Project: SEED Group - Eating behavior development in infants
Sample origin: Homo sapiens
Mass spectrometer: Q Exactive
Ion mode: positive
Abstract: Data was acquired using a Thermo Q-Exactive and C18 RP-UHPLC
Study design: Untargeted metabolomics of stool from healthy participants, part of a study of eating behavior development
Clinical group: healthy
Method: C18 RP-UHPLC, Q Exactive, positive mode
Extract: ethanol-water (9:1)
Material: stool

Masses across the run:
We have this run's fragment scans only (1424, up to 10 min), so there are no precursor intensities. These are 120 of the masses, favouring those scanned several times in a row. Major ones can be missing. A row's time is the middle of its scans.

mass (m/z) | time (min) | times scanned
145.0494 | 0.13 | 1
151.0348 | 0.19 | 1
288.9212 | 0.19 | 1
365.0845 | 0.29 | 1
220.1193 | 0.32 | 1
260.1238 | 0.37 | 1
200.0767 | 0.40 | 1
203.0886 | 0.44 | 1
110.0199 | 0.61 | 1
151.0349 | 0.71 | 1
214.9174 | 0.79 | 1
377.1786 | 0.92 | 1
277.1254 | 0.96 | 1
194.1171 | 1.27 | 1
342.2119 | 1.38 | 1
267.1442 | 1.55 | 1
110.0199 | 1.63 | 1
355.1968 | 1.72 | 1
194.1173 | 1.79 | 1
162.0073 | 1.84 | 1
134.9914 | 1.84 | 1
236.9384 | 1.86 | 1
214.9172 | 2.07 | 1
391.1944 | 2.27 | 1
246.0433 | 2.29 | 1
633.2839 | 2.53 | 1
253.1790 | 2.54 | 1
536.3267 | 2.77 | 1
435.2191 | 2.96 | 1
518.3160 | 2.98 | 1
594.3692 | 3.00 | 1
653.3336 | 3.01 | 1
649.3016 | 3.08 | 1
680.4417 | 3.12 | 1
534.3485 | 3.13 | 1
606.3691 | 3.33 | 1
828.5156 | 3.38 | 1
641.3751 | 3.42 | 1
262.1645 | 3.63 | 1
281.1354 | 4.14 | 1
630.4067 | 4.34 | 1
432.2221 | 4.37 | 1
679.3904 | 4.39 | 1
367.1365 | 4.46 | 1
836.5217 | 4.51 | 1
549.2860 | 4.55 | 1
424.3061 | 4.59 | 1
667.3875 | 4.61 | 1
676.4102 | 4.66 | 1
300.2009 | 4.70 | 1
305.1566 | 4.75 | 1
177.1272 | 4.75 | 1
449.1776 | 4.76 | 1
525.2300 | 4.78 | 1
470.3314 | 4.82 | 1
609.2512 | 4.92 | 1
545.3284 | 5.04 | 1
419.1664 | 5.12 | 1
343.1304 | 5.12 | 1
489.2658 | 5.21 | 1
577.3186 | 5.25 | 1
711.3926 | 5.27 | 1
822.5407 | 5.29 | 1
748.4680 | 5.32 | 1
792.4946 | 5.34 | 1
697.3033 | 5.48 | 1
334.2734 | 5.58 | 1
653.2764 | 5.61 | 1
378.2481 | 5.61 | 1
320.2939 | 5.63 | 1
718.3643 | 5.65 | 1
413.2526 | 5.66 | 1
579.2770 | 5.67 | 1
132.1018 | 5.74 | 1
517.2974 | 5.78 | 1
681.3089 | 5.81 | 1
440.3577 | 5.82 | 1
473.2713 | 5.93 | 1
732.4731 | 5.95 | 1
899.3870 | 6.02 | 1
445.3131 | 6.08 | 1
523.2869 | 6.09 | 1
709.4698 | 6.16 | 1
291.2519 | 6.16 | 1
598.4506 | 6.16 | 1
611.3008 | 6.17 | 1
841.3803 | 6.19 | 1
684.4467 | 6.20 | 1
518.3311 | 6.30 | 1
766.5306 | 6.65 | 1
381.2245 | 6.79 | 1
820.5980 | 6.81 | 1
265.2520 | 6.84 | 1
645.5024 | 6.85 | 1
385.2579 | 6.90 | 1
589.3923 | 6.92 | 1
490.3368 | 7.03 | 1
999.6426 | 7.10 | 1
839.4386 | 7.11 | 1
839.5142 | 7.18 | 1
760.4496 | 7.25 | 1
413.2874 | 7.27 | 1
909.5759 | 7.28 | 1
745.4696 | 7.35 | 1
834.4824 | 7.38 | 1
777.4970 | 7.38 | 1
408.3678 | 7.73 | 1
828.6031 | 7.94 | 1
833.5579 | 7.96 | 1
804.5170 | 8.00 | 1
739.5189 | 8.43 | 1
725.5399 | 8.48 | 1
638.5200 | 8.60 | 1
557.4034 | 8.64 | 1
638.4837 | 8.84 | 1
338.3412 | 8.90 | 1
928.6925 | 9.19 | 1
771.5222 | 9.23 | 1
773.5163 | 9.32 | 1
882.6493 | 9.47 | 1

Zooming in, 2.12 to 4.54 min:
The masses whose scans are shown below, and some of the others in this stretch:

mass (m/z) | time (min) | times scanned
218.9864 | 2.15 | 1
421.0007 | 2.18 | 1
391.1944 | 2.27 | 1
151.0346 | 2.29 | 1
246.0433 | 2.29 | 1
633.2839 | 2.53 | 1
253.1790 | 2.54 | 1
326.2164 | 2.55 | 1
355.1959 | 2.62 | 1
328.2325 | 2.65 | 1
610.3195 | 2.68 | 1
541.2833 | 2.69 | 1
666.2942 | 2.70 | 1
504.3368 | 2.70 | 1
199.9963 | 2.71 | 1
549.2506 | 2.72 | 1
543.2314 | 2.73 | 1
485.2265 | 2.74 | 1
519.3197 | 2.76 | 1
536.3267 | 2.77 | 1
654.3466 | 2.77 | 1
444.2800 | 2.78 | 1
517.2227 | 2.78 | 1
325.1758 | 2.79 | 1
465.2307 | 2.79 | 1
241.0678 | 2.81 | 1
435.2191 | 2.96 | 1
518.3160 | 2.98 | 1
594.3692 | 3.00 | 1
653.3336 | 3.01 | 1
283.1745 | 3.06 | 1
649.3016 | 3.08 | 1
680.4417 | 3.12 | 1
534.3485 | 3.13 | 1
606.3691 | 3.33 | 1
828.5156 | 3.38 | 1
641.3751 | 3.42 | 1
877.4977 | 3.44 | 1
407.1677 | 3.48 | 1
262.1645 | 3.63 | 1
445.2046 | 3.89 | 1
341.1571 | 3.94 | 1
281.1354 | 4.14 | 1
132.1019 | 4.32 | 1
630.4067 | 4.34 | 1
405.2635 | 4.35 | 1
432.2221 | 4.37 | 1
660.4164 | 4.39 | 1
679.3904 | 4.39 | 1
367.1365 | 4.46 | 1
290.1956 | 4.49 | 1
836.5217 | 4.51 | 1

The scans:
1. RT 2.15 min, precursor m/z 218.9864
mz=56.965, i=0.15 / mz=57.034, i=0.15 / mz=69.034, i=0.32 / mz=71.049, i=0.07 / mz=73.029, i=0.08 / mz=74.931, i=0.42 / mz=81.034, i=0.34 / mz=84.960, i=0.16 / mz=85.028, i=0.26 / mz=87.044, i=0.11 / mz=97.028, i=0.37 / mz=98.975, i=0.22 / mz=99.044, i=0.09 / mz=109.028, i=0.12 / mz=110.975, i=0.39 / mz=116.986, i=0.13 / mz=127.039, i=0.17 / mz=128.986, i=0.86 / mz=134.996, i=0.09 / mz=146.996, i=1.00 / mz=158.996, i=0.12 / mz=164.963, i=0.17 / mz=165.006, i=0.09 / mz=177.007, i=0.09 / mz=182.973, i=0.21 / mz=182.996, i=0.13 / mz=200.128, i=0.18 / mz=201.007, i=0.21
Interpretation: Not annotated.

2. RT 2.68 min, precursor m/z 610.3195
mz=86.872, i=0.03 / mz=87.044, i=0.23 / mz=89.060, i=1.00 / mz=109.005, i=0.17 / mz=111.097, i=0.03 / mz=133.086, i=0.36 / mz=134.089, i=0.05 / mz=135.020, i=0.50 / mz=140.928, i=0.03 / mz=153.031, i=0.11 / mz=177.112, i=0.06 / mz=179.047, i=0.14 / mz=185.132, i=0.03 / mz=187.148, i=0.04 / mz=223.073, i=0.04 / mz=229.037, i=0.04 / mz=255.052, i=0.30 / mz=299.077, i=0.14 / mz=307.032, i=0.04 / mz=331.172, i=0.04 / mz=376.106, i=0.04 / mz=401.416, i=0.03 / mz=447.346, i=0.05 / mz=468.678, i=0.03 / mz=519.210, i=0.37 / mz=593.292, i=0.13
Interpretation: Neutral losses: NH3 to 593.292. Low-mass fragments fit 89.060 C4H9O2+, 87.044 C4H7O2+.

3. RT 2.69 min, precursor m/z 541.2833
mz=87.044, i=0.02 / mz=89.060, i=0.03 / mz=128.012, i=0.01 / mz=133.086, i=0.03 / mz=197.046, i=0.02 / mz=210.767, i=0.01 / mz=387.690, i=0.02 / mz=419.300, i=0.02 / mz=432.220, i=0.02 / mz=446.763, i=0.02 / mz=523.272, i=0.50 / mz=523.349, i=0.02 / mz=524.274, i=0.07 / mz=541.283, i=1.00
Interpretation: Ion C22H46NaO13+, likely [M+Na]+ of C22H46O13; structure open. This scan alone may not settle the call. (p = 0.70).
Annotated peaks:
89.060 = C4H9O2+
523.272 = C22H44NaO12+ loss of H2O
541.283 = C22H46NaO13+ (precursor)
Candidates for C22H46O13 [M+Na]+, with the chance of each:
OCCOCCOCCOCCOCCOCCOCCOCCOCCOCCOCC(O)O (in silico), p=0.07
OCCOCCOCCOCCOCCOCCOCCOCCOCCOCCOCCOO (in silico), p=0.05
not listed, p=0.88

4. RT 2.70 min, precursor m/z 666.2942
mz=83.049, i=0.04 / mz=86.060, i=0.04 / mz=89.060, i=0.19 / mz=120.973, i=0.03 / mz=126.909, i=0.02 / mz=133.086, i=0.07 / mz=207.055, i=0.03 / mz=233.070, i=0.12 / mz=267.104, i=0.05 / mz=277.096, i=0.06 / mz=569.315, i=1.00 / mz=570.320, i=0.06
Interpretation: Low-mass fragments fit 89.060 C4H9O2+.

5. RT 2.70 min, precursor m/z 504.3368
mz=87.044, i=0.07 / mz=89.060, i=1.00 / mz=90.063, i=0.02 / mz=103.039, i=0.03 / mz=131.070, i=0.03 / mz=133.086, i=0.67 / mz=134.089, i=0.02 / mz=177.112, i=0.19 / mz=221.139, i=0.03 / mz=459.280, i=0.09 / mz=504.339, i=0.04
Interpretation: [M+NH4]+ of C22H46O11; best candidate, uncertain: CCOCCOCCOCCOCCOCCOCCOCCOCCOCCOCCO. (p = 0.64).
Annotated peaks:
87.044 = C4H7O2+
89.060 = C4H9O2+
177.112 = C8H17O4+
459.280 = C20H43O11+ loss of C2H7N
504.339 = C22H50NO11+ (precursor)
Candidates for C22H46O11 [M+NH4]+, with the chance of each:
CCOCCOCCOCCOCCOCCOCCOCCOCCOCCOCCO, p=0.64
OCCOCCOCCOCCOCCCCOCCOCCOCCOCCOCCO, p=0.03
not listed, p=0.33

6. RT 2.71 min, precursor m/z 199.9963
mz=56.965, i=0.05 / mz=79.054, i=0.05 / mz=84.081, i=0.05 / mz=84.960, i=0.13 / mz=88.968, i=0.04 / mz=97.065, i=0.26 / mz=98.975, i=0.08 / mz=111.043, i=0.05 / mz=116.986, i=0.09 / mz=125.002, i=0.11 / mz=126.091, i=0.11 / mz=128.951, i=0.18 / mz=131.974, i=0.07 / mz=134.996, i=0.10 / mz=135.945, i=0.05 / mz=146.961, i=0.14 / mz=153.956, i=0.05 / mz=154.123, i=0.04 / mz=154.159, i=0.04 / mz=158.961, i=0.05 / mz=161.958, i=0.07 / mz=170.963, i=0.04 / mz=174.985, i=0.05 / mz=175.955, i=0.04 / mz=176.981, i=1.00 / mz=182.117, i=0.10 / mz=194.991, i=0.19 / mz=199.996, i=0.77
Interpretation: Likely inorganic or metal-containing ion. (p = 0.80)

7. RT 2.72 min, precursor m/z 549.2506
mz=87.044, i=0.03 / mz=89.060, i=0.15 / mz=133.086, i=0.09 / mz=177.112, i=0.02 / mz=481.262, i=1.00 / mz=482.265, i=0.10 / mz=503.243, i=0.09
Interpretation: Low-mass fragments fit 89.060 C4H9O2+.

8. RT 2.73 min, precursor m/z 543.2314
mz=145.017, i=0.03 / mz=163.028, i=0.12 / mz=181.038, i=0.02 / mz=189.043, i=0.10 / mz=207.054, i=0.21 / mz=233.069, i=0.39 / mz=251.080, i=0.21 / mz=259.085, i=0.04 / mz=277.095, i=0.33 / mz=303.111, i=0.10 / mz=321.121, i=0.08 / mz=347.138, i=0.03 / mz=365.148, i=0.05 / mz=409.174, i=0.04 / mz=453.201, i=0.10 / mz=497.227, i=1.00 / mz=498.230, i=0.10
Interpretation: Best ion formula, uncertain: C26H36N2NaO9+. This ion alone may not settle the call. (p = 0.72).
Annotated peaks:
189.043 = C11H6N2Na+
233.069 = C13H10N2NaO+
251.080 = C13H12N2NaO2+
277.095 = C15H14N2NaO2+
303.111 = C17H16N2NaO2+
321.121 = C17H18N2NaO3+
365.148 = C19H22N2NaO4+ loss of C7H14O5
497.227 = C25H34N2NaO7+ loss of CH2O2

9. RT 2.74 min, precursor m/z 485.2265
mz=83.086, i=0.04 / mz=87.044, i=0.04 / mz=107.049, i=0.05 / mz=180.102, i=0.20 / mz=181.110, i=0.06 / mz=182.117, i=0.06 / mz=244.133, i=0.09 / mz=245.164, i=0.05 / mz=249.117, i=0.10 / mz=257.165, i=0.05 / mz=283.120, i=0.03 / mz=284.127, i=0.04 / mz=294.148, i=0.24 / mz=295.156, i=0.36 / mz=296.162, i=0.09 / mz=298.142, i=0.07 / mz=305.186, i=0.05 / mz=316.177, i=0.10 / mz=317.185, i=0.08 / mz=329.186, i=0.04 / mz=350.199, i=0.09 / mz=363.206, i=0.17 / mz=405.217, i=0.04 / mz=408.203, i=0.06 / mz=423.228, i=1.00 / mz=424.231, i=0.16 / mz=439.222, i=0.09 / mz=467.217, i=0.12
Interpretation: Neutral losses: H2O to 467.217. Candidate ion formulas, none certain: C26H33N2O7+ 0.69. Top candidate: [M+H]+ of C26H32N2O7. If C26H33N2O7+: peaks explained: 467.217 C26H31N2O6+, 439.222 C25H31N2O5+, 423.228 C25H31N2O4+, 405.217 C25H29N2O3+, 363.206 C23H27N2O2+, 329.186 C19H25N2O3+, 317.185 C18H25N2O3+, 305.186 C17H25N2O3+, 298.142 C18H20NO3+, 294.148 C19H20NO2+, 257.165 C16H21N2O+, 245.164 C15H21N2O+, 244.133 C15H18NO2+, 182.117 C10H16NO2+, 180.102 C10H14NO2+, 107.049 C7H7O+.

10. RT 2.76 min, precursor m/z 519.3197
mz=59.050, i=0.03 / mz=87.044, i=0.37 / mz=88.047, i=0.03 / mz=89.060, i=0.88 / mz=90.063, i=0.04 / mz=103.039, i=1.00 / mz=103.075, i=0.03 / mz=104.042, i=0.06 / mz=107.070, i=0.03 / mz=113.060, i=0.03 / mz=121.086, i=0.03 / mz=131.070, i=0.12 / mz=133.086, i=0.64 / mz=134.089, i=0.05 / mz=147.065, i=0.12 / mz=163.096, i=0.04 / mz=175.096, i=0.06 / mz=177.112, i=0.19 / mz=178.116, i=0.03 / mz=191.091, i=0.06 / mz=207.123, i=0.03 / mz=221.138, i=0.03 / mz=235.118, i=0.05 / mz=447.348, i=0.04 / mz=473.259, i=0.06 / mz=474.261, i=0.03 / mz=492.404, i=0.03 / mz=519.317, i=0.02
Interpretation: Low-mass fragments fit 131.070 C6H11O3+, 103.039 C4H7O3+, 89.060 C4H9O2+, 87.044 C4H7O2+. Candidate ion formulas, none certain: C25H48N2O7P+ 0.11.

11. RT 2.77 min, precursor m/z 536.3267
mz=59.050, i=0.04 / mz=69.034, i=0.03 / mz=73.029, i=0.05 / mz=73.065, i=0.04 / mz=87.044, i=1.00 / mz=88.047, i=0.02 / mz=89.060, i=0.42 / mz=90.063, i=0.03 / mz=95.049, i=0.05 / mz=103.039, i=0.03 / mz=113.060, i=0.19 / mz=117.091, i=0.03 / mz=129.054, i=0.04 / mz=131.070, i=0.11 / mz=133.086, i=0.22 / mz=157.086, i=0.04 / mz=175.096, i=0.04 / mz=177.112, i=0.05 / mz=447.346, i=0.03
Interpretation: Comes out with scan 3, and together they fit one molecule, C22H46O13, as [M+Na]+ there and [M+NH4]+ here. So this ion is probably C22H50NO13+.
Annotated peaks:
73.029 = C3H5O2+
87.044 = C4H7O2+
89.060 = C4H9O2+
95.049 = C6H7O+
113.060 = C6H9O2+
129.054 = C6H9O3+
131.070 = C6H11O3+
157.086 = C8H13O3+
175.096 = C8H15O4+
177.112 = C8H17O4+

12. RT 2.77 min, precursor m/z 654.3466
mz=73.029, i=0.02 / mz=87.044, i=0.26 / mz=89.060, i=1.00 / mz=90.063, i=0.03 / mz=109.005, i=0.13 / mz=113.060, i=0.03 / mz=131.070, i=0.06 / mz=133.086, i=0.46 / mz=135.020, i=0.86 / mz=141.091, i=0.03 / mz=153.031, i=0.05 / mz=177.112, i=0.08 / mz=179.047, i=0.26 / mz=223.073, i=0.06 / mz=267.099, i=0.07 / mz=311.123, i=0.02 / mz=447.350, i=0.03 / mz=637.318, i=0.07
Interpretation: Low-mass fragments fit 89.060 C4H9O2+, 87.044 C4H7O2+.

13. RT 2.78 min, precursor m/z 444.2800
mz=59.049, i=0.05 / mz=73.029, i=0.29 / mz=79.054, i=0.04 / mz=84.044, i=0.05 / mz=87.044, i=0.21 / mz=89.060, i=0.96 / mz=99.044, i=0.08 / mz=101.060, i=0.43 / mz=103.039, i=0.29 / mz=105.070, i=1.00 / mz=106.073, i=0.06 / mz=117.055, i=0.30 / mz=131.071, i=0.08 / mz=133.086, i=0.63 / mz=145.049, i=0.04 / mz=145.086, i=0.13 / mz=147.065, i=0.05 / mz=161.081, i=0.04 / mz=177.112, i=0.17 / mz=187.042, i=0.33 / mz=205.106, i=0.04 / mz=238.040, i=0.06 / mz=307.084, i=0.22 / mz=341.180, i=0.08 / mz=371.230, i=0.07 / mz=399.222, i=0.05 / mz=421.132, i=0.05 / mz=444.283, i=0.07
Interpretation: Ion C19H42NO10+, likely [M+NH4]+ of C19H38O10; structure open. (p = 0.82).
Annotated peaks:
59.049 = C3H7O+
73.029 = C3H5O2+
79.054 = C6H7+
87.044 = C4H7O2+
89.060 = C4H9O2+
99.044 = C5H7O2+
101.060 = C5H9O2+
103.039 = C4H7O3+
105.070 = C8H9+
117.055 = C5H9O3+
131.071 = C6H11O3+
145.086 = C7H13O3+
147.065 = C6H11O4+
161.081 = C7H13O4+
177.112 = C8H17O4+
341.180 = C14H29O9+ loss of C5H13NO
399.222 = C17H35O10+ loss of C2H7N
444.283 = C19H42NO10+ (precursor)
Candidates for C19H38O10 [M+NH4]+, with the chance of each:
CCOC(=O)CCOCCOCCOCCOCCOCCOCCOCCO, p=0.43
OCCOCCOCCOCCOCCOCCOCCOCCOCC1CO1, p=0.05
not listed, p=0.52

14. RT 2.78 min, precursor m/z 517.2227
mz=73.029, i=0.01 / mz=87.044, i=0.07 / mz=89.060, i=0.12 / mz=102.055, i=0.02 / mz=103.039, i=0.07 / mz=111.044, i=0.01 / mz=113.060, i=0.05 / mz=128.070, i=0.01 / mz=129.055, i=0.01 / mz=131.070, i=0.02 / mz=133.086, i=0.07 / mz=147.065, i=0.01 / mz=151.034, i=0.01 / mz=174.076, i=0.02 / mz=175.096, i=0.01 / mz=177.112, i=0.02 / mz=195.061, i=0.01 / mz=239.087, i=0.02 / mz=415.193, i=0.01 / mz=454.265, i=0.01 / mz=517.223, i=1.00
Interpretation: Candidate ion formulas, none certain: C19H37N2O14+ 0.55. Top candidate: [M+H]+ of C19H36N2O14. If C19H37N2O14+: fragment formulas: 415.193 C15H31N2O11+, 195.061 C5H11N2O6+, 177.112 C8H17O4+, 175.096 C8H15O4+, 174.076 C7H12NO4+, 151.034 C3H7N2O5+, 147.065 C6H11O4+, 131.070 C6H11O3+, 129.055 C6H9O3+, 128.070 C6H10NO2+, 113.060 C6H9O2+, 111.044 C6H7O2+, 103.039 C4H7O3+, 102.055 C4H8NO2+, 89.060 C4H9O2+, 87.044 C4H7O2+, 73.029 C3H5O2+.

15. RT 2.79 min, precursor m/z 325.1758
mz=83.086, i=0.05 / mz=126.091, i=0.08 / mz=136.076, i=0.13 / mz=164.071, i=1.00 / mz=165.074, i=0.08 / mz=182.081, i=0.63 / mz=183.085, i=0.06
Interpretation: The ion is C16H25N2O5+. This scan alone may not settle the call. (p = 0.92).
Annotated peaks:
83.086 = C6H11+
126.091 = C7H12NO+ loss of C9H13NO4
136.076 = C8H10NO+ loss of C8H15NO4
164.071 = C9H10NO2+ loss of C7H15NO3
182.081 = C9H12NO3+ loss of C7H13NO2

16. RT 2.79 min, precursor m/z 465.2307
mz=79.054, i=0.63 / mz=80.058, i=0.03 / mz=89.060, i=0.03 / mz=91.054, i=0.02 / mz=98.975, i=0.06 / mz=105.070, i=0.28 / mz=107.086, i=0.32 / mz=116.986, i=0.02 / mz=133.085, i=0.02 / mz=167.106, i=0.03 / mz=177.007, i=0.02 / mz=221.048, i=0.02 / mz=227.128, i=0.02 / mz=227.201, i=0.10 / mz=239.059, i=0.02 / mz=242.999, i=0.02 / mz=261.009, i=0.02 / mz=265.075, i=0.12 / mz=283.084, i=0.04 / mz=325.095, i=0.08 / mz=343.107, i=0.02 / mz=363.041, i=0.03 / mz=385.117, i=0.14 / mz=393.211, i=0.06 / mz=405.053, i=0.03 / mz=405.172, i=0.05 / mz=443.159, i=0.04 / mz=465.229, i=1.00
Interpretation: Best ion formula, uncertain: C19H38NaO11+. This ion alone may not settle the call. (p = 0.71).
Annotated peaks:
79.054 = C6H7+
89.060 = C4H9O2+
105.070 = C8H9+
107.086 = C8H11+
167.106 = C10H15O2+
227.201 = C14H27O2+
405.172 = C16H30NaO10+ loss of C3H8O
465.229 = C19H38NaO11+ (precursor)

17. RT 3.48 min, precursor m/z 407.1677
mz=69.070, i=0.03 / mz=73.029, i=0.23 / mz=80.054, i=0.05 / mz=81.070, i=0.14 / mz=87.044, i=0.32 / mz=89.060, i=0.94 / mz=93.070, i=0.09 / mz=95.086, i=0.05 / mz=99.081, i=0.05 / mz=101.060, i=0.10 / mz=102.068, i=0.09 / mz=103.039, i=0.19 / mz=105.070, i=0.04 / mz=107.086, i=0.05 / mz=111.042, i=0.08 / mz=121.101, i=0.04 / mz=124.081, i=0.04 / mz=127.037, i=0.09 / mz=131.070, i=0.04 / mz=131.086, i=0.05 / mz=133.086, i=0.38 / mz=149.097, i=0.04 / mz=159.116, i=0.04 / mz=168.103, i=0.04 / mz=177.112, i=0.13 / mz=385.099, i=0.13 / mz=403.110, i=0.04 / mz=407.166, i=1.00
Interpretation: Best ion formula, uncertain: C19H28NaO8+. (p = 0.67).
Annotated peaks:
73.029 = C3H5O2+
81.070 = C6H9+
87.044 = C4H7O2+
89.060 = C4H9O2+
93.070 = C7H9+
95.086 = C7H11+
99.081 = C6H11O+
101.060 = C5H9O2+
103.039 = C4H7O3+
105.070 = C8H9+
107.086 = C8H11+
111.042 = C4H8NaO2+
121.101 = C9H13+
127.037 = C4H8NaO3+
131.070 = C6H11O3+
131.086 = C10H11+
149.097 = C10H13O+
159.116 = C12H15+
177.112 = C8H17O4+
407.166 = C19H28NaO8+ (precursor)

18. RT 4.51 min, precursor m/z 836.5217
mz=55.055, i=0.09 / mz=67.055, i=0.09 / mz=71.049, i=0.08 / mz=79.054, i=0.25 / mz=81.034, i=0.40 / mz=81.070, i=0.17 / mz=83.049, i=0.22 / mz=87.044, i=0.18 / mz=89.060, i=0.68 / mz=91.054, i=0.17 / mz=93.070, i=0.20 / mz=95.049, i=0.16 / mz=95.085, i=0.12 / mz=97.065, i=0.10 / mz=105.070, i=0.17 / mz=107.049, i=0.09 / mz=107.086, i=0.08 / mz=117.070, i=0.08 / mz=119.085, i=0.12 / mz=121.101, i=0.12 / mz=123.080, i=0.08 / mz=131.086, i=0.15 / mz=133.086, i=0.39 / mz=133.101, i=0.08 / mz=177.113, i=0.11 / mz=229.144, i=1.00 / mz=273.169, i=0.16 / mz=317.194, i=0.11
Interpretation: Best ion formula, uncertain: C44H74N3O12+. This ion alone may not settle the call. (p = 0.61).
Annotated peaks:
55.055 = C4H7+
67.055 = C5H7+
71.049 = C4H7O+
79.054 = C6H7+
81.034 = C5H5O+
81.070 = C6H9+
83.049 = C5H7O+
87.044 = C4H7O2+
91.054 = C7H7+
93.070 = C7H9+
95.049 = C6H7O+
95.085 = C7H11+
97.065 = C6H9O+
105.070 = C8H9+
107.049 = C7H7O+
107.086 = C8H11+
117.070 = C9H9+
119.085 = C9H11+
121.101 = C9H13+
123.080 = C8H11O+
131.086 = C10H11+
229.144 = C12H21O4+
273.169 = C14H25O5+

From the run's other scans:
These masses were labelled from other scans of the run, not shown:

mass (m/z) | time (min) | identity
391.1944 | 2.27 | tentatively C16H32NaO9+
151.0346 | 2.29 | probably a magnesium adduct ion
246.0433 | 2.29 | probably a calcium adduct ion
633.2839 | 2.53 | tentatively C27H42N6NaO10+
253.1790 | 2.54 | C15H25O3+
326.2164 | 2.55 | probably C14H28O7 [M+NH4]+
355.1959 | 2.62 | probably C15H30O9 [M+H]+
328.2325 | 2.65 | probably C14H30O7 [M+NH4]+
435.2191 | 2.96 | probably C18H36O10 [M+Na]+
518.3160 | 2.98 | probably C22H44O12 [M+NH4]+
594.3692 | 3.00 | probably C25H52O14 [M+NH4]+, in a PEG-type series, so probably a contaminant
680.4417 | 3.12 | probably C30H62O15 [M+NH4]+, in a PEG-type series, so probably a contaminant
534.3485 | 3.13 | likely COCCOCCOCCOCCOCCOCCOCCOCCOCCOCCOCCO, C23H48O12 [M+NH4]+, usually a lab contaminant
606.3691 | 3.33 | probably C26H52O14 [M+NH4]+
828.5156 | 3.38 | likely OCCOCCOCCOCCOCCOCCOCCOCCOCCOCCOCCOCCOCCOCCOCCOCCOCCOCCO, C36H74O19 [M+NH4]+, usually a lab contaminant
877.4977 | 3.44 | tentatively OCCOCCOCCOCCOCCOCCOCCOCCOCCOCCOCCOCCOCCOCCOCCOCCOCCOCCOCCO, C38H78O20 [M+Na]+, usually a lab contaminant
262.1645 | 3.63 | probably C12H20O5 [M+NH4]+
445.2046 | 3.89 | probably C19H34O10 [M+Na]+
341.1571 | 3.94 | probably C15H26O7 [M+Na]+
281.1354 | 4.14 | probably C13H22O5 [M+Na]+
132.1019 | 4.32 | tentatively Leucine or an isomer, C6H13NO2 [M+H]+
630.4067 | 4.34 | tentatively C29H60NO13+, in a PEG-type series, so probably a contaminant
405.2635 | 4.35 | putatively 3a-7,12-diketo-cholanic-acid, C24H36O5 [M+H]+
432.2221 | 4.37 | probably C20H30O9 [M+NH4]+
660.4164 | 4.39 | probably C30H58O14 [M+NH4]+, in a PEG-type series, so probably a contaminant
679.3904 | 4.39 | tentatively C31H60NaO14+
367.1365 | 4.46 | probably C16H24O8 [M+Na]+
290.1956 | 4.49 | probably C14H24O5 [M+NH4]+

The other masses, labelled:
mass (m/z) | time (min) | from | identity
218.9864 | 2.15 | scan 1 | no label
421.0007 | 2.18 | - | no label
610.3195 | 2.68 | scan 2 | no label
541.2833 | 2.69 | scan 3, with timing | probably [M+Na]+ of the molecule that gives 536.3267 (C22H46O13)
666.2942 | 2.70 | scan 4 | no label
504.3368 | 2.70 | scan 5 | tentatively CCOCCOCCOCCOCCOCCOCCOCCOCCOCCOCCO, C22H46O11 [M+NH4]+, usually a lab contaminant
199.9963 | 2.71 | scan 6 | probably an inorganic or metal-containing ion
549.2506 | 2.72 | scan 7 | no label
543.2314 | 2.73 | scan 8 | tentatively C26H36N2NaO9+
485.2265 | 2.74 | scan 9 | no label
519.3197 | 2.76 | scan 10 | no label
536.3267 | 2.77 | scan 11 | probably C22H46O13 [M+NH4]+
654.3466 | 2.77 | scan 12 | no label
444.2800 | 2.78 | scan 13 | probably C19H38O10 [M+NH4]+
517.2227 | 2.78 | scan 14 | no label
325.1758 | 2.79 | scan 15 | probably C16H25N2O5+
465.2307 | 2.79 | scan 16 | tentatively C19H38NaO11+
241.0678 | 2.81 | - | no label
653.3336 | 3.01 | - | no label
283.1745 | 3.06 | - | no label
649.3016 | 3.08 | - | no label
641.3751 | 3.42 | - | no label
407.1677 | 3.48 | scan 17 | tentatively C19H28NaO8+
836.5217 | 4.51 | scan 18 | tentatively C44H74N3O12+

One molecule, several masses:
- At 2.77 min, 2 masses probably come from one molecule, C22H46O13: 536.3267 [M+NH4]+ and 541.2833 [M+Na]+.